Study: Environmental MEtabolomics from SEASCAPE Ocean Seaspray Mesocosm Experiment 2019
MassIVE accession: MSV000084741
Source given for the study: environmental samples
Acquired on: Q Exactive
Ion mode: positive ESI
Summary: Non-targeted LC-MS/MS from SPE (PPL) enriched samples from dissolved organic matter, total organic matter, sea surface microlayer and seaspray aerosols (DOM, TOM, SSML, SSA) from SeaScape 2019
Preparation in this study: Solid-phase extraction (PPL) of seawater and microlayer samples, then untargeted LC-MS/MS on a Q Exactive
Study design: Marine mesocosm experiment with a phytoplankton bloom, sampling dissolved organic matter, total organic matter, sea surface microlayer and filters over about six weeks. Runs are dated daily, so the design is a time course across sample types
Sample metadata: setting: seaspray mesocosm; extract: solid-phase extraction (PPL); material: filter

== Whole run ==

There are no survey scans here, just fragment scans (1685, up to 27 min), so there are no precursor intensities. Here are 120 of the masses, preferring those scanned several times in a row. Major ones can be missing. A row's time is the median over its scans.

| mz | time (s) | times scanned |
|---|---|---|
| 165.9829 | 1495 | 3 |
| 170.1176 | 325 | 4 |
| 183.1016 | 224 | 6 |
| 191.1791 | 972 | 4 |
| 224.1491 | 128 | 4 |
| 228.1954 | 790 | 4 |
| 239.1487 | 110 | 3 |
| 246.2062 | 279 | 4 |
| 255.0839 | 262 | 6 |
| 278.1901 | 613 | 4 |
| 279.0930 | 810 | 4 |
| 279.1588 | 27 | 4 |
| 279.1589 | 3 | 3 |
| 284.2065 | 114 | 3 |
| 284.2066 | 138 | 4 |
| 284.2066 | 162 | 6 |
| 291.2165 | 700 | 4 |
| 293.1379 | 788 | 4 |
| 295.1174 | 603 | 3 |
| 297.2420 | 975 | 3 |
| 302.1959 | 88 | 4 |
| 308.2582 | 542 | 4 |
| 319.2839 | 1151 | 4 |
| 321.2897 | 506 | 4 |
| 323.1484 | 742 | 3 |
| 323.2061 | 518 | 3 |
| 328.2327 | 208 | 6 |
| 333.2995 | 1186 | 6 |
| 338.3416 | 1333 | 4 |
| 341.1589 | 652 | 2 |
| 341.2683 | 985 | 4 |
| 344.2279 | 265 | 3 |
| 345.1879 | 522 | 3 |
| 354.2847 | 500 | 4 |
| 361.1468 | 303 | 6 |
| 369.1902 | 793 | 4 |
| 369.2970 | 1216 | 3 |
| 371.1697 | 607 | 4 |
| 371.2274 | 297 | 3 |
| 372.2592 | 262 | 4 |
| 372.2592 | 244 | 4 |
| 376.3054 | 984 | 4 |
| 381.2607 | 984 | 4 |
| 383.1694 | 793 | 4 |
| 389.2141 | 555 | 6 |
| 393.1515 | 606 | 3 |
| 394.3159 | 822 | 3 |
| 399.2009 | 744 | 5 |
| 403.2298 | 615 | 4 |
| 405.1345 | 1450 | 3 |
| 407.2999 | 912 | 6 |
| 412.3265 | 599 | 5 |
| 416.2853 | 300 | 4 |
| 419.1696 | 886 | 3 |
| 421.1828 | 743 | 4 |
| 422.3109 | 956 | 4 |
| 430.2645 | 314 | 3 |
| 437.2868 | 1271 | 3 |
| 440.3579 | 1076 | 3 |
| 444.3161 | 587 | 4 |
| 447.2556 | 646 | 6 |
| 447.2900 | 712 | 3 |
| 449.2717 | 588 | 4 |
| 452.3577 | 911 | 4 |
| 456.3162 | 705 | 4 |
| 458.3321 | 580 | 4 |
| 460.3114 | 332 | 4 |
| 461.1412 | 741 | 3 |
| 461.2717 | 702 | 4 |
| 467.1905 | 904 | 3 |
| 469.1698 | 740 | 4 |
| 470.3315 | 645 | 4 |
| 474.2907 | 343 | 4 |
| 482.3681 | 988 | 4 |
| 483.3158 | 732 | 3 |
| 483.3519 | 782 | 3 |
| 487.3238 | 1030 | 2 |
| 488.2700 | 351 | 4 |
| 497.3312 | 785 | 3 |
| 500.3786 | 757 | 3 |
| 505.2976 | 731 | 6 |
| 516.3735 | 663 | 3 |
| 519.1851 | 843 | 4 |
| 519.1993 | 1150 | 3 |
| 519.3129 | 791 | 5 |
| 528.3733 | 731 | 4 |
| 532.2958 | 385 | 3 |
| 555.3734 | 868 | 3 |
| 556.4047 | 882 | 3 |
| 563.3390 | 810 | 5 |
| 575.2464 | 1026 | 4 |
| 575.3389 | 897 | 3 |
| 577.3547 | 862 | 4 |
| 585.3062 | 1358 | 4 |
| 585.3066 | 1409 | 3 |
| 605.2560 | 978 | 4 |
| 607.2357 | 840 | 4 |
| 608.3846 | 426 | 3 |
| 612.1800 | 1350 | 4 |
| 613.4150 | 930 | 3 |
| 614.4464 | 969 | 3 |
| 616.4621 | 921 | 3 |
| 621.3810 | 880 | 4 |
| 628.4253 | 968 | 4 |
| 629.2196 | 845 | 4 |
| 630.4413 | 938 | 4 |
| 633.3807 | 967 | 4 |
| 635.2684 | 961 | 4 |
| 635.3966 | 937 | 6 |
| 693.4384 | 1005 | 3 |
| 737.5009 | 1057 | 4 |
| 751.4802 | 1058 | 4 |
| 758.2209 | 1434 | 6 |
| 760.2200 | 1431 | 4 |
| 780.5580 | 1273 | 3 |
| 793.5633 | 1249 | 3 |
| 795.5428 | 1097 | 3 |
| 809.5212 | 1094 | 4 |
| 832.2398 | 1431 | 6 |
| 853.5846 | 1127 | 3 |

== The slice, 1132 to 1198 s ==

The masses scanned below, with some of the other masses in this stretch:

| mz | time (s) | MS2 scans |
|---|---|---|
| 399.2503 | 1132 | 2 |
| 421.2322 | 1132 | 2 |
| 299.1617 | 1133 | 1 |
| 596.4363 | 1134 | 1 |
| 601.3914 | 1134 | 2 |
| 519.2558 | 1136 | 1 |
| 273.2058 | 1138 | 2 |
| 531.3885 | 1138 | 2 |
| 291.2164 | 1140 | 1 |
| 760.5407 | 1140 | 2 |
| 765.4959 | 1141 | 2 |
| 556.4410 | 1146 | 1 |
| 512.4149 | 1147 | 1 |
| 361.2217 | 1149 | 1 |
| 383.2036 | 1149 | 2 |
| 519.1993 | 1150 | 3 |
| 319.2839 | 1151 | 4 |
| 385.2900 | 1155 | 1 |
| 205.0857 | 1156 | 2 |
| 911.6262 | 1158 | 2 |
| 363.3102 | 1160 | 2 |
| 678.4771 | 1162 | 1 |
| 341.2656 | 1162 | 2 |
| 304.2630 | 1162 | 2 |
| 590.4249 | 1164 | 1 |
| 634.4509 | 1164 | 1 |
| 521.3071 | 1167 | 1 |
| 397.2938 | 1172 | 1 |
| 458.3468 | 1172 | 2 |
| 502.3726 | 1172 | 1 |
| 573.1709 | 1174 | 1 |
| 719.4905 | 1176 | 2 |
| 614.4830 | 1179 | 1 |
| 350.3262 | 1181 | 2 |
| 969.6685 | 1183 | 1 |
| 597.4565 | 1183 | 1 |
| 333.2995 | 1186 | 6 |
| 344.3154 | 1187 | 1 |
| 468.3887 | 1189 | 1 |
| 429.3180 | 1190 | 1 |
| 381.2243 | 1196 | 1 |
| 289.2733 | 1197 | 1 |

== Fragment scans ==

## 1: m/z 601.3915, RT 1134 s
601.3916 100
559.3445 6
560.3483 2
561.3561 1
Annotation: Likely formula C30H58O10 ([M+Na]+, ion C30H58NaO10+). Another ion of the same compound would help confirm this.
Peaks:
- 601.3916 C30H58NaO10+ (precursor)
- 559.3445 C27H52NaO10+ loss of C3H6

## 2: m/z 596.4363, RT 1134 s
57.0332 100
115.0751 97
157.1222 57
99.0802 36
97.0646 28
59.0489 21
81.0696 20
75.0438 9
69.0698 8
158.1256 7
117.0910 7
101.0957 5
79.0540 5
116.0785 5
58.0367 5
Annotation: Elutes with scan 1, and the two masses fit one molecule, C30H58O10, as [M+Na]+ there and [M+NH4]+ here. So this ion is probably C30H62NO10+.
Ranked candidates for C30H58O10 [M+NH4]+:
- C=CCOCC(C)OCC(C)OCC(C)OCC(C)OCC(C)OCC(C)OCC(C)OCC(C)OCC1CO1 (in silico) 18%
- something else 82%
Peaks:
- 157.1222 C9H17O2+
- 117.0910 C6H13O2+
- 115.0751 C6H11O2+
- 101.0957 C6H13O+
- 99.0802 C6H11O+
- 97.0646 C6H9O+
- 81.0696 C6H9+
- 79.0540 C6H7+
- 75.0438 C3H7O2+
- 69.0698 C5H9+
- 59.0489 C3H7O+
- 57.0332 C3H5O+

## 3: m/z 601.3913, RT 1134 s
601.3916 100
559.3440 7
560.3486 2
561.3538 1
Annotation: Likely formula C30H58O10 ([M+Na]+, ion C30H58NaO10+). Likely class: Organooxygen compounds. Another ion of the same compound would help confirm this.
Peaks:
- 601.3916 C30H58NaO10+ (precursor)
- 559.3440 C27H52NaO10+ loss of C3H6

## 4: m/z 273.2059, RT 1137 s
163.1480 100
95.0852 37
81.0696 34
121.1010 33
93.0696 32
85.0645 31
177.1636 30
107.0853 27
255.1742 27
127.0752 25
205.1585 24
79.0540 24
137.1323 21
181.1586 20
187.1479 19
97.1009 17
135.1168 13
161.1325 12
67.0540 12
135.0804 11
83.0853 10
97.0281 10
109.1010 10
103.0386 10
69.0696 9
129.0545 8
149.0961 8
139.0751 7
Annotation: Likely formula C15H28O4 ([M+H]+, ion C15H29O4+).
Peaks:
- 205.1585 C14H21O+
- 187.1479 C14H19+
- 181.1586 C12H21O+ loss of C3H8O3
- 177.1636 C13H21+
- 163.1480 C12H19+
- 161.1325 C12H17+
- 149.0961 C10H13O+
- 139.0751 C8H11O2+
- 137.1323 C10H17+
- 135.1168 C10H15+
- 135.0804 C9H11O+
- 129.0545 C6H9O3+
- 127.0752 C7H11O2+
- 121.1010 C9H13+
- 109.1010 C8H13+
- 107.0853 C8H11+
- 103.0386 C4H7O3+
- 97.1009 C7H13+
- 97.0281 C5H5O2+
- 95.0852 C7H11+
- 93.0696 C7H9+
- 85.0645 C5H9O+
- 83.0853 C6H11+
- 81.0696 C6H9+
- 79.0540 C6H7+
- 69.0696 C5H9+
- 67.0540 C5H7+

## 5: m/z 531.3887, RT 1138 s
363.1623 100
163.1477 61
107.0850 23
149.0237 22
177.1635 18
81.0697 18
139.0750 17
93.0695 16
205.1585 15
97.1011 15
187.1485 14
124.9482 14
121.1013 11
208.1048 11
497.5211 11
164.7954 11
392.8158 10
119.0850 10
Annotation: Small ions: 163.1477 C12H19+, 139.0750 C8H11O2+, 121.1013 C9H13+, 119.0850 C9H11+, 107.0850 C8H11+, 97.1011 C7H13+, 93.0695 C7H9+, 81.0697 C6H9+.

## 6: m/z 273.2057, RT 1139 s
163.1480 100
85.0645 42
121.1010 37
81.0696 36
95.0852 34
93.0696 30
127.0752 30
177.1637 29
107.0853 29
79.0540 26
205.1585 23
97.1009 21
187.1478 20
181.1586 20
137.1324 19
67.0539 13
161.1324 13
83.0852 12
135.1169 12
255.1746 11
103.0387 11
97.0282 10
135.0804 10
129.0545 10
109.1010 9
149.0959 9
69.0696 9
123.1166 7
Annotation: Likely formula C15H28O4 ([M+H]+, ion C15H29O4+).
Peaks:
- 205.1585 C14H21O+
- 187.1478 C14H19+
- 181.1586 C12H21O+ loss of C3H8O3
- 177.1637 C13H21+
- 163.1480 C12H19+
- 161.1324 C12H17+
- 149.0959 C10H13O+
- 137.1324 C10H17+
- 135.1169 C10H15+
- 135.0804 C9H11O+
- 129.0545 C6H9O3+
- 127.0752 C7H11O2+
- 123.1166 C9H15+
- 121.1010 C9H13+
- 109.1010 C8H13+
- 107.0853 C8H11+
- 103.0387 C4H7O3+
- 97.1009 C7H13+
- 97.0282 C5H5O2+
- 95.0852 C7H11+
- 93.0696 C7H9+
- 85.0645 C5H9O+
- 83.0852 C6H11+
- 81.0696 C6H9+
- 79.0540 C6H7+
- 69.0696 C5H9+
- 67.0539 C5H7+

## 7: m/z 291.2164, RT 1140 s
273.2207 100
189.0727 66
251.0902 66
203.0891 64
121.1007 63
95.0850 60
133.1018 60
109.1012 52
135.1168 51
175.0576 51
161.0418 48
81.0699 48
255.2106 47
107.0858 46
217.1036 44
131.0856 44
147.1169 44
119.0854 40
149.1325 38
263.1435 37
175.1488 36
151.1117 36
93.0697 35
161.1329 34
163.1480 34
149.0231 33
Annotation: Tentative composition C15H31O5+.
Peaks:
- 163.1480 C12H19+
- 161.1329 C12H17+
- 151.1117 C10H15O+
- 149.1325 C11H17+
- 147.1169 C11H15+
- 135.1168 C10H15+
- 133.1018 C10H13+
- 131.0856 C10H11+
- 121.1007 C9H13+
- 119.0854 C9H11+
- 109.1012 C8H13+
- 107.0858 C8H11+
- 95.0850 C7H11+
- 93.0697 C7H9+
- 81.0699 C6H9+

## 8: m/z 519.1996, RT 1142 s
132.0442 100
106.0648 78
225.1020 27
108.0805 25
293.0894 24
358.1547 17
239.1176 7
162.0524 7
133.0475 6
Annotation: Likely formula C29H25F3N4O2 ([M+H]+, ion C29H26F3N4O2+). Likely class: Benzene and substituted derivatives.
Peaks:
- 358.1547 C22H20N3O2+
- 293.0894 C15H12F3N2O+
- 162.0524 C7H7F3N+
- 132.0442 C8H6NO+
- 108.0805 C7H10N+
- 106.0648 C7H8N+

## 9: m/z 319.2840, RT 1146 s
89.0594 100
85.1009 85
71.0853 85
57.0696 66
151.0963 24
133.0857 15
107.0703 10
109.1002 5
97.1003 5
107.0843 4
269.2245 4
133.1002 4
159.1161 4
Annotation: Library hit: Triethylene Glycol Monododecyl Ether; C18H38O4; [M+H]+; CCCCCCCCCCCCOCCOCCOCCO. The spectrum does not place double bonds or branches.
Peaks:
- 151.0963 C6H15O4+
- 107.0703 C4H11O3+
- 97.1003 C7H13+
- 85.1009 C6H13+
- 71.0853 C5H11+
- 57.0696 C4H9+

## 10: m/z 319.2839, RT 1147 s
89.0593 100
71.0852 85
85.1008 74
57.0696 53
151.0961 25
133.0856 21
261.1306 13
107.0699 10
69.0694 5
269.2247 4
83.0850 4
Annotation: Level 2: Triethylene Glycol Monododecyl Ether | C18H38O4 | [M+H]+ | CCCCCCCCCCCCOCCOCCOCCO Chain, branch and double-bond positions are not determined.
Peaks:
- 151.0961 C6H15O4+
- 107.0699 C4H11O3+
- 85.1008 C6H13+
- 71.0852 C5H11+
- 57.0696 C4H9+

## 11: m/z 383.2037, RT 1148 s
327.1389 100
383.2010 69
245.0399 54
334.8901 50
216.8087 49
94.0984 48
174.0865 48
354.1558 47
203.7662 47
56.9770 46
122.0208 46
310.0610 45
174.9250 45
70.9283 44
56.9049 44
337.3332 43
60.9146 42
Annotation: Ion formula C18H32NaO7+; adduct and structure open. A better scan would help confirm this. Much of the strong signal is not assigned to this ion.

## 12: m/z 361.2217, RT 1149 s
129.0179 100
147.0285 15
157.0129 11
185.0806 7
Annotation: [M+H]+ of C18H32O7, probably Tributyl citrate, CCCCOC(=O)CC(O)(CC(=O)OCCCC)C(=O)OCCCC. Likely class: Carboxylic acids and derivatives.
Ranked candidates for C18H32O7 [M+H]+:
- Tributyl citrate, CCCCOC(=O)CC(O)(CC(=O)OCCCC)C(=O)OCCCC 81%
- tris(2-methylpropyl) 2-hydroxypropane-1,2,3-tricarboxylate, CC(C)COC(=O)CC(O)(CC(=O)OCC(C)C)C(=O)OCC(C)C 5%
- something else 14%
Peaks:
- 185.0806 C9H13O4+
- 157.0129 C6H5O5+
- 147.0285 C5H7O5+
- 129.0179 C5H5O4+

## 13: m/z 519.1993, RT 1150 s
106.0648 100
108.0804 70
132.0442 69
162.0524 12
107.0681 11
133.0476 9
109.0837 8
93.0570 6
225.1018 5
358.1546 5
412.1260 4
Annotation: Likely formula C29H25F3N4O2 ([M+H]+, ion C29H26F3N4O2+). Likely class: Benzene and substituted derivatives.
Peaks:
- 358.1546 C22H20N3O2+
- 225.1018 C14H13N2O+
- 162.0524 C7H7F3N+
- 132.0442 C8H6NO+
- 108.0804 C7H10N+
- 106.0648 C7H8N+

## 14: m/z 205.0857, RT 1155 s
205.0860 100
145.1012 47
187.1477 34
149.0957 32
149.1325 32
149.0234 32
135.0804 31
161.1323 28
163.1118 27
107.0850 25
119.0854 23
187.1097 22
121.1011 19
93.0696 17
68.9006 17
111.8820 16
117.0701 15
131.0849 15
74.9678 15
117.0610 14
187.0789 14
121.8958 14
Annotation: Tentative composition C12H13O3+.
Peaks:
- 205.0860 C12H13O3+ (precursor)
- 149.0957 C10H13O+ loss of C2O2
- 149.0234 C8H5O3+ loss of C4H8
- 135.0804 C9H11O+ loss of C3H2O2
- 131.0849 C10H11+ loss of C2H2O3
- 121.1011 C9H13+ loss of C3O3
- 119.0854 C9H11+ loss of C3H2O3
- 117.0701 C9H9+ loss of C3H4O3
- 107.0850 C8H11+ loss of C4H2O3
- 93.0696 C7H9+

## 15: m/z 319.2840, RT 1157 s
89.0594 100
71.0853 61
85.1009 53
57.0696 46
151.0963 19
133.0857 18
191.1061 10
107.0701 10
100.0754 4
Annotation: Level 2: Triethylene Glycol Monododecyl Ether | C18H38O4 | [M+H]+ | C(COCCOCCCCCCCCCCCC)OCCO Chain isomers are possible.
Peaks:
- 151.0963 C6H15O4+
- 107.0701 C4H11O3+
- 85.1009 C6H13+
- 71.0853 C5H11+
- 57.0696 C4H9+

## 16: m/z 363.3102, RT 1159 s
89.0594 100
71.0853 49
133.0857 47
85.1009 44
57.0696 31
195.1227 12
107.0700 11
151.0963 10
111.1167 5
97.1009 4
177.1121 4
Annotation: Level 2: 3,6,9,12-Tetraoxatetracosan-1-ol | C20H42O5 | [M+H]+ | CCCCCCCCCCCCOCCOCCOCCOCCO Branching and double-bond position are not determined by this spectrum.
Peaks:
- 195.1227 C8H19O5+
- 151.0963 C6H15O4+
- 111.1167 C8H15+
- 107.0700 C4H11O3+
- 97.1009 C7H13+
- 85.1009 C6H13+
- 71.0853 C5H11+
- 57.0696 C4H9+

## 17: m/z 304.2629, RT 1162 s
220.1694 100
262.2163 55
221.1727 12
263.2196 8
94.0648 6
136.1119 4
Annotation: Likely formula C20H33NO ([M+H]+, ion C20H34NO+). Likely class: Benzene and substituted derivatives.
Ranked candidates for C20H33NO [M+H]+:
- CCCCCCCC(=O)Nc1c(C(C)C)cccc1C(C)C (in silico) 16%
- something else 84%
Peaks:
- 262.2163 C17H28NO+ loss of C3H6
- 220.1694 C14H22NO+ loss of C6H12
- 136.1119 C9H14N+
- 94.0648 C6H8N+

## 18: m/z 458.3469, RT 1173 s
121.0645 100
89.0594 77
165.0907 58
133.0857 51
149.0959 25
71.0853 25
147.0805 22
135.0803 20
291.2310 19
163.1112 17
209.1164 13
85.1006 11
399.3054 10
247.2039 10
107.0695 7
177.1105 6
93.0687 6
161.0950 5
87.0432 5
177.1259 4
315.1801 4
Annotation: Tentatively CCCCCCCCCc1ccc(OCCOCCOCCOCCOCCO)cc1 or a related isomer (C25H44O6, [M+NH4]+). Likely class: Benzene and substituted derivatives.
Ranked candidates for C25H44O6 [M+NH4]+:
- CCCCCCCCCc1ccc(OCCOCCOCCOCCOCCO)cc1 17%
- CCCCCCC(C)(C)c1ccc(OCCOCCOCCOCCOCCO)cc1 13%
- something else 70%
Peaks:
- 315.1801 C16H27O6+
- 209.1164 C12H17O3+
- 165.0907 C10H13O2+
- 163.1112 C11H15O+
- 161.0950 C11H13O+
- 149.0959 C10H13O+
- 147.0805 C10H11O+
- 135.0803 C9H11O+
- 121.0645 C8H9O+
- 107.0695 C4H11O3+
- 93.0687 C7H9+
- 87.0432 C4H7O2+
- 85.1006 C6H13+
- 71.0853 C5H11+

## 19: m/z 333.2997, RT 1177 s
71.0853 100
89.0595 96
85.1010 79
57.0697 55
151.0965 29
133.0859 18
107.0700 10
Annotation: Tentatively 2-[2-(2-tridecoxyethoxy)ethoxy]ethanol, CCCCCCCCCCCCCOCCOCCOCCO or a related isomer (C19H40O4, [M+H]+).
Peaks:
- 151.0965 C6H15O4+
- 107.0700 C4H11O3+
- 85.1010 C6H13+
- 71.0853 C5H11+
- 57.0697 C4H9+

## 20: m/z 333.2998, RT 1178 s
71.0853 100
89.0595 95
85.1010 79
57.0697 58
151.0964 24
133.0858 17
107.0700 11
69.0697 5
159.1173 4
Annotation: Tentatively 2-[2-(2-tridecoxyethoxy)ethoxy]ethanol, CCCCCCCCCCCCCOCCOCCOCCO or a related isomer (C19H40O4, [M+H]+). Likely class: Organooxygen compounds.
Peaks:
- 151.0964 C6H15O4+
- 107.0700 C4H11O3+
- 85.1010 C6H13+
- 71.0853 C5H11+
- 69.0697 C5H9+
- 57.0697 C4H9+

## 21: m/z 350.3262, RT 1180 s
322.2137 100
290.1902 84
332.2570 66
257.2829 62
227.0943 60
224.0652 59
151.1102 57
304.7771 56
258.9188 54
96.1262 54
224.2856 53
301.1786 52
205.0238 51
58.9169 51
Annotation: Tentative composition C19H44NO4+. A better scan would help confirm this.

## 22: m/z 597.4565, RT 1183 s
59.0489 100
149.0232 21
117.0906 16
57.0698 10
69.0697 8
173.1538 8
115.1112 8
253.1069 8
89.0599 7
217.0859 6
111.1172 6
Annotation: Ion formula C31H65O10+; adduct and structure open. Likely class: Organooxygen compounds.
Peaks:
- 253.1069 C13H17O5+
- 217.0859 C13H13O3+
- 173.1538 C10H21O2+
- 149.0232 C8H5O3+
- 117.0906 C6H13O2+
- 115.1112 C7H15O+
- 111.1172 C8H15+
- 89.0599 C4H9O2+
- 69.0697 C5H9+
- 59.0489 C3H7O+
- 57.0698 C4H9+

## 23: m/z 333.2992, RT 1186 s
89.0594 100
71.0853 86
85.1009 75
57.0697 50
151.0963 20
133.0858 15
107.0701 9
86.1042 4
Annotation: Tentatively 2-[2-(2-tridecoxyethoxy)ethoxy]ethanol, CCCCCCCCCCCCCOCCOCCOCCO or a related isomer (C19H40O4, [M+H]+). Likely class: Organooxygen compounds.
Peaks:
- 151.0963 C6H15O4+
- 107.0701 C4H11O3+
- 85.1009 C6H13+
- 71.0853 C5H11+
- 57.0697 C4H9+

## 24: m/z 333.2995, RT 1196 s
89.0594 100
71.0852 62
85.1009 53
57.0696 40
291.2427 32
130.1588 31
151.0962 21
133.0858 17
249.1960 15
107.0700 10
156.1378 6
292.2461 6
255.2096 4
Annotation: Tentatively 2-[2-(2-tridecoxyethoxy)ethoxy]ethanol, CCCCCCCCCCCCCOCCOCCOCCO or a related isomer (C19H40O4, [M+H]+). Likely class: Organooxygen compounds.
Peaks:
- 151.0962 C6H15O4+
- 107.0700 C4H11O3+
- 85.1009 C6H13+
- 71.0852 C5H11+
- 57.0696 C4H9+

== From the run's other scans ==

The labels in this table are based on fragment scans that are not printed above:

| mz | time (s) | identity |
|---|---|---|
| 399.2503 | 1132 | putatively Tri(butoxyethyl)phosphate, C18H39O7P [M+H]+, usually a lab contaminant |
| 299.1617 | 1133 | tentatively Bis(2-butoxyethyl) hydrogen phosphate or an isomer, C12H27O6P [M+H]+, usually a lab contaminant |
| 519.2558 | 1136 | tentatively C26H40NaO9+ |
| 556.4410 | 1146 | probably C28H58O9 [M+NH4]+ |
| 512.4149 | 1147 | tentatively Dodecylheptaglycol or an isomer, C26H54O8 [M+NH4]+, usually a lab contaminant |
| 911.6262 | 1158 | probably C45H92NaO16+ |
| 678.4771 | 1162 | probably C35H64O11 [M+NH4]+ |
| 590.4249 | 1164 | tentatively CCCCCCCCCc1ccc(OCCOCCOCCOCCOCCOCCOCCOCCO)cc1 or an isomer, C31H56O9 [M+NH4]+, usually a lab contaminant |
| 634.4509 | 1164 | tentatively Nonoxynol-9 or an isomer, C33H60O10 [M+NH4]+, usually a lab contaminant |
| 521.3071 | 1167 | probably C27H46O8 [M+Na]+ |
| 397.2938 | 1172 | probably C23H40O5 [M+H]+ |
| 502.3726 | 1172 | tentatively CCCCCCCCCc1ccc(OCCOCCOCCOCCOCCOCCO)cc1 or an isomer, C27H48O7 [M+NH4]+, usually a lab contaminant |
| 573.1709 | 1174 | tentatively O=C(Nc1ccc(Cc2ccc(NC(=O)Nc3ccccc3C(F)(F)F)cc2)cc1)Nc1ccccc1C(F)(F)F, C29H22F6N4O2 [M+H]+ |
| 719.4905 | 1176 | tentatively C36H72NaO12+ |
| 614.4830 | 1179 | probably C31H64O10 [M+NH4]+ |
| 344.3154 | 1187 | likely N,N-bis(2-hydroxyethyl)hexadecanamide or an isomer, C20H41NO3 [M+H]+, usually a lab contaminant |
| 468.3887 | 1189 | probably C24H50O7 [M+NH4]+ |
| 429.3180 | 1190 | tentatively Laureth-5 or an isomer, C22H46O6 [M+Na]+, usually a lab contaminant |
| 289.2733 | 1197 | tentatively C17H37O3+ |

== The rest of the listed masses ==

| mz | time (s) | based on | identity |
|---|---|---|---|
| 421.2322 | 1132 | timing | probably [M+Na]+ of the molecule that gives 399.2503 (putatively Tri(butoxyethyl)phosphate), usually a lab contaminant |
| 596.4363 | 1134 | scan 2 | probably C30H58O10 [M+NH4]+ |
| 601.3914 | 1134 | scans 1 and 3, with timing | probably [M+Na]+ of the molecule that gives 596.4363 (C30H58O10) |
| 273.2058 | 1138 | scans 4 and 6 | probably C15H28O4 [M+H]+ |
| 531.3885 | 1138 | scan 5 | unknown |
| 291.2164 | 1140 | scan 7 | tentatively C15H31O5+ |
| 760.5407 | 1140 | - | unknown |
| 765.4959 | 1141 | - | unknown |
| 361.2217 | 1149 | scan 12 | likely Tributyl citrate, C18H32O7 [M+H]+, usually a lab contaminant |
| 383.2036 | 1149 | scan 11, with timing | probably [M+Na]+ of the molecule that gives 361.2217 (likely Tributyl citrate), usually a lab contaminant |
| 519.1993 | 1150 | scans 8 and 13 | probably C29H25F3N4O2 [M+H]+ |
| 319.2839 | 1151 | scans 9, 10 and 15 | putatively Triethylene Glycol Monododecyl Ether or an isomer, C18H38O4 [M+H]+, usually a lab contaminant |
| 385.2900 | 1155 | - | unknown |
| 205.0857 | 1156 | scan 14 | tentatively C12H13O3+ |
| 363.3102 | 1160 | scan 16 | putatively 3,6,9,12-Tetraoxatetracosan-1-ol or an isomer, C20H42O5 [M+H]+, usually a lab contaminant |
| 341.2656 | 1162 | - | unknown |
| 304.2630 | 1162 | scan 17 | probably C20H33NO [M+H]+ |
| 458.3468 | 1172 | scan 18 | tentatively CCCCCCCCCc1ccc(OCCOCCOCCOCCOCCO)cc1 or an isomer, C25H44O6 [M+NH4]+, usually a lab contaminant |
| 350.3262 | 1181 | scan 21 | tentatively C19H44NO4+ |
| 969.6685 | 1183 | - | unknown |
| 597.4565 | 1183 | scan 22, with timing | probably [M+H]+ of the molecule that gives 614.4830 (C31H64O10) |
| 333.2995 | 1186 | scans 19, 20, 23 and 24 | tentatively 2-[2-(2-tridecoxyethoxy)ethoxy]ethanol or an isomer, C19H40O4 [M+H]+, usually a lab contaminant |
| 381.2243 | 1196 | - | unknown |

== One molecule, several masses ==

- At 1132 s, 2 masses probably come from one molecule, putatively Tri(butoxyethyl)phosphate (C18H39O7P), usually a lab contaminant: 399.2503 [M+H]+ and 421.2322 [M+Na]+.
- At 1134 s, 2 masses probably come from one molecule, C30H58O10: 596.4363 [M+NH4]+ and 601.3914 [M+Na]+.
- At 1149 s, 2 masses probably come from one molecule, likely Tributyl citrate (C18H32O7), usually a lab contaminant: 361.2217 [M+H]+ and 383.2036 [M+Na]+.
- At 1179 s, 2 masses probably come from one molecule, C31H64O10: 614.4830 [M+NH4]+ and 597.4565 [M+H]+.